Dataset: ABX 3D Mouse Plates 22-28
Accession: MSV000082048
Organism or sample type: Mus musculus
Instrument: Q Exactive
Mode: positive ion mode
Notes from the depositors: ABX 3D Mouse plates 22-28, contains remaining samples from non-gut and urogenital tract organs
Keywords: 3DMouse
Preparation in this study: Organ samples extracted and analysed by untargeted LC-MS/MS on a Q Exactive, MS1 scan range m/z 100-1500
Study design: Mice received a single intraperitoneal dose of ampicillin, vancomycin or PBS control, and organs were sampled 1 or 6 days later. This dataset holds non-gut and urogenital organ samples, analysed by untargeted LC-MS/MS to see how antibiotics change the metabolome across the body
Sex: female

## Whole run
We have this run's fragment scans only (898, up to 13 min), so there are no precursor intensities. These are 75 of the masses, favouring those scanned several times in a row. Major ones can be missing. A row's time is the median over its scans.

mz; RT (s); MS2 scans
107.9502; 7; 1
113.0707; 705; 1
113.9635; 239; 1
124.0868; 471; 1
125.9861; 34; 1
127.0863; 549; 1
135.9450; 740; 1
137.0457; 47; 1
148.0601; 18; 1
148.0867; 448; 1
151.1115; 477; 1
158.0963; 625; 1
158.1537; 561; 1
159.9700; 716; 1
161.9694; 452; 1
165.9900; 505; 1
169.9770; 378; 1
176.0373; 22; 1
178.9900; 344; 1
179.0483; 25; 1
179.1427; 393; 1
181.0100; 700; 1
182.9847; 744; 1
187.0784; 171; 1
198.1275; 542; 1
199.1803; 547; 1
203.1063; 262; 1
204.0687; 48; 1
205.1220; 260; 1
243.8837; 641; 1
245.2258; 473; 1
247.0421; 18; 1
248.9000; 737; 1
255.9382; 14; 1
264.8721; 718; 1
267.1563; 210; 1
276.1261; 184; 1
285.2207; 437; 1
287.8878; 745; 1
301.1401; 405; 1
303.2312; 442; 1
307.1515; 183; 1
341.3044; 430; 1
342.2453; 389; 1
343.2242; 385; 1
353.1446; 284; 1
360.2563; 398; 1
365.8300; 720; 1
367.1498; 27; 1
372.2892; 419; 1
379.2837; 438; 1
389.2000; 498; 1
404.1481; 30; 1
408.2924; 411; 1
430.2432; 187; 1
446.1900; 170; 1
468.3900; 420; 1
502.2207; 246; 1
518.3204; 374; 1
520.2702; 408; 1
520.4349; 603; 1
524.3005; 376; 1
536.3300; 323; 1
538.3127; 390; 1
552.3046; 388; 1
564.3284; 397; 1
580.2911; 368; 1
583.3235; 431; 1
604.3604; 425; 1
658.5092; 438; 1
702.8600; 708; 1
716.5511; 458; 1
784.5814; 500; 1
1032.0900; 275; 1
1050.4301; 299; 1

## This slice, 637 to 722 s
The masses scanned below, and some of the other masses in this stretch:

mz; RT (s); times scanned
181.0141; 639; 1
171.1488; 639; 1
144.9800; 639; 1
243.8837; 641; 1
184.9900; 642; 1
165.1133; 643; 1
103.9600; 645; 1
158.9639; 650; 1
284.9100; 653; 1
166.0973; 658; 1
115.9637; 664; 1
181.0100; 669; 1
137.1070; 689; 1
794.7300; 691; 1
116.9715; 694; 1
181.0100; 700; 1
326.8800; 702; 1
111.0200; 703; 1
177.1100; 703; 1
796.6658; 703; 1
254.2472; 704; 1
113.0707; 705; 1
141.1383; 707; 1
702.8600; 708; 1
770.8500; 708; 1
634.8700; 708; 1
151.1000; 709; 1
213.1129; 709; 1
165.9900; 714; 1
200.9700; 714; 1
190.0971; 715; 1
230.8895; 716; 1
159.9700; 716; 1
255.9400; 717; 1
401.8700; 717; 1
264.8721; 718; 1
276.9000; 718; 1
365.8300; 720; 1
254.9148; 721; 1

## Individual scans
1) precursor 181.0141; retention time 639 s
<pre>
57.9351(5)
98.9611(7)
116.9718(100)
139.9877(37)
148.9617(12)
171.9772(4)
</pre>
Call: Likely inorganic or metal-containing ion. Estimated probability 0.80.

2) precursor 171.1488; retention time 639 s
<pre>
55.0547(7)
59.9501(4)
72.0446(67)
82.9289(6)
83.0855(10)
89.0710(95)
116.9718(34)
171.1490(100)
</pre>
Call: [M+H]+ of C9H18N2O; best candidate, uncertain: 3-Cyclohexyl-1,1-dimethylurea, CN(C)C(=O)NC1CCCCC1. Estimated probability 0.57.
Fragment ions:
- 171.1490 precursor
- 89.0710 C3H9N2O+ loss of C6H10
- 83.0855 C6H11+ loss of C3H8N2O
- 72.0446 C3H6NO+ loss of C6H13N
- 55.0547 C4H7+ loss of C5H12N2O
Structure candidates for C9H18N2O [M+H]+, most likely first:
- 3-Cyclohexyl-1,1-dimethylurea, CN(C)C(=O)NC1CCCCC1 57%
- other 43%

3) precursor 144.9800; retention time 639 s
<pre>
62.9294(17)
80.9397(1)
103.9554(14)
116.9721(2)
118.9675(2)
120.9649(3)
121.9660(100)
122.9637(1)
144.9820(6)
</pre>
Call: Likely inorganic or metal-containing ion. A better scan would help confirm this. Estimated probability 0.78.

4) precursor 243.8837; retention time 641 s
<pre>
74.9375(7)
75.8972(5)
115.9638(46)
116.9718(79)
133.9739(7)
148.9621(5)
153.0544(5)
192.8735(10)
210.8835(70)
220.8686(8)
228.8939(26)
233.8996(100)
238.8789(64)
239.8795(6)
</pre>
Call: Likely inorganic or metal-containing ion. Estimated probability 0.80.

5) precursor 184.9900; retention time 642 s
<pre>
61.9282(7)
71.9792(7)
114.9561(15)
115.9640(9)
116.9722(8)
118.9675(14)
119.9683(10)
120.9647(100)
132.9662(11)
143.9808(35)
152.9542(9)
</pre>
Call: Likely inorganic or metal-containing ion. Estimated probability 0.80.

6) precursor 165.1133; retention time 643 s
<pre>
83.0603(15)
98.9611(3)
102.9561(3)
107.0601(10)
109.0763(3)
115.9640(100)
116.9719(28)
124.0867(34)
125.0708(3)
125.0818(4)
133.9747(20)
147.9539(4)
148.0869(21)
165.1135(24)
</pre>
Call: Ion formula probably C8H13N4+. Much of the strong signal is not assigned to this ion.

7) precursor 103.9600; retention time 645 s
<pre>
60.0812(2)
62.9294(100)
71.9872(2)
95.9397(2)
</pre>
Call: Likely inorganic or metal-containing ion. A better scan would help confirm this. Estimated probability 0.78.

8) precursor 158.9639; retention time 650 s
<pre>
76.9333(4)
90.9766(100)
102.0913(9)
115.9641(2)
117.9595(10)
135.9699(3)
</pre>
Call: Likely salt cluster ion. Estimated probability 0.80.

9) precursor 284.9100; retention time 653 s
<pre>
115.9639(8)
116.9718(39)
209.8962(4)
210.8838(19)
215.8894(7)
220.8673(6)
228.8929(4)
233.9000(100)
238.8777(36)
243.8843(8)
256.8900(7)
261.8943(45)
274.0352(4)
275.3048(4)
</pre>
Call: Likely inorganic or metal-containing ion. Estimated probability 0.80.

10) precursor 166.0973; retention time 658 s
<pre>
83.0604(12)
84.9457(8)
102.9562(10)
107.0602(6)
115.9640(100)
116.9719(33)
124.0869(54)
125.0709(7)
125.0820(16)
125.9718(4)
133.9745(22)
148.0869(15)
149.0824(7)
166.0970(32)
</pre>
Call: Ion formula probably C8H12N3O+. A better scan would help confirm this. Much of the strong signal is not assigned to this ion.

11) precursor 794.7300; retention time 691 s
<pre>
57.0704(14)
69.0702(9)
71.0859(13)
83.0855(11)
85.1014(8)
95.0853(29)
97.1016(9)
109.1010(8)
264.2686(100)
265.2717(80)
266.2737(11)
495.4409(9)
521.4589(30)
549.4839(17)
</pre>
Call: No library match. Formula: undetermined. By mass alone: 109.1010 C8H13+, 97.1016 C7H13+, 95.0853 C7H11+, 85.1014 C6H13+, 83.0855 C6H11+, 71.0859 C5H11+, 69.0702 C5H9+, 57.0704 C4H9+.

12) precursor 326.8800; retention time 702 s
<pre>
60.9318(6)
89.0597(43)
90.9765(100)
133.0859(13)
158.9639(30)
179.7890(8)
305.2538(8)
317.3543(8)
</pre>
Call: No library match. Formula: undetermined. By mass alone: 89.0597 C4H9O2+.

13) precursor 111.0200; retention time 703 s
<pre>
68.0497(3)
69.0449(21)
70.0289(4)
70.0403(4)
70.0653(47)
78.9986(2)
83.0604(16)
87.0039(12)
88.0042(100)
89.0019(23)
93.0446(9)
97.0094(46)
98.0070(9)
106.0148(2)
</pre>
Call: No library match. Formula: undetermined.

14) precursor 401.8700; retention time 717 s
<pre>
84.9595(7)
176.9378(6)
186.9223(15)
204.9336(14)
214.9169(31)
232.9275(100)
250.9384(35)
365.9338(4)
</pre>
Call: Likely inorganic or metal-containing ion. Estimated probability 0.80.

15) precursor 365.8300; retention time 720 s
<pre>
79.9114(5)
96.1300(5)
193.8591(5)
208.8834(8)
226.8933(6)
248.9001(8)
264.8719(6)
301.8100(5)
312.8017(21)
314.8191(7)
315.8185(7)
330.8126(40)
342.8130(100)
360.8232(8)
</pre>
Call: Likely inorganic or metal-containing ion. Estimated probability 0.80.

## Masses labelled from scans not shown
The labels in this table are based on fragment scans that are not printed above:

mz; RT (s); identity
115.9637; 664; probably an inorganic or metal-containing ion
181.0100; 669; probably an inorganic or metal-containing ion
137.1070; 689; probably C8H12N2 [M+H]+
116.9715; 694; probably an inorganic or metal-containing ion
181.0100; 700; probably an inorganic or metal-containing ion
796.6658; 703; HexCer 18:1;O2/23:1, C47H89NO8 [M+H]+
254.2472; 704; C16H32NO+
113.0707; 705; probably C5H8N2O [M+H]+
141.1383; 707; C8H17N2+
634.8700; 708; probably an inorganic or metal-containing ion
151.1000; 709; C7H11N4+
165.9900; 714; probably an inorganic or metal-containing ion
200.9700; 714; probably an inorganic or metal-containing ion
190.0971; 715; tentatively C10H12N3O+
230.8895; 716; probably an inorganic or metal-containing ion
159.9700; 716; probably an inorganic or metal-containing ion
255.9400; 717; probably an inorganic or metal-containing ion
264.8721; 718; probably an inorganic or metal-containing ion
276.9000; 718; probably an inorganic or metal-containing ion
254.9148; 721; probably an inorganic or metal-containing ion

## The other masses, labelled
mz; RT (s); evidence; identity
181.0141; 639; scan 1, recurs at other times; probably an inorganic or metal-containing ion (perhaps background, or a peak's tail)
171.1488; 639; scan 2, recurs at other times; tentatively 3-Cyclohexyl-1,1-dimethylurea, C9H18N2O [M+H]+ (perhaps background, or a peak's tail)
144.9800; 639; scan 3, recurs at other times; probably an inorganic or metal-containing ion (perhaps background, or a peak's tail)
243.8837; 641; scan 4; probably an inorganic or metal-containing ion
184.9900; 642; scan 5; probably an inorganic or metal-containing ion
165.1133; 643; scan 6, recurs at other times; tentatively C8H13N4+ (the spectrum may be mixed) (perhaps background, or a peak's tail)
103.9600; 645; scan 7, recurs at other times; probably an inorganic or metal-containing ion (perhaps background, or a peak's tail)
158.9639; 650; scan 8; probably a salt cluster ion
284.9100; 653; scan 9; probably an inorganic or metal-containing ion
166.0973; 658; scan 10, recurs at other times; tentatively C8H12N3O+ (the spectrum may be mixed) (perhaps background, or a peak's tail)
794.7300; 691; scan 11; no label
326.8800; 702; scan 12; no label
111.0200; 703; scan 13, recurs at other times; no label (perhaps background, or a peak's tail)
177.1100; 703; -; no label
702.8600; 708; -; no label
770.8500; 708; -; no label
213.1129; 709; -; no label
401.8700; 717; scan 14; probably an inorganic or metal-containing ion
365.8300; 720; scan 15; probably an inorganic or metal-containing ion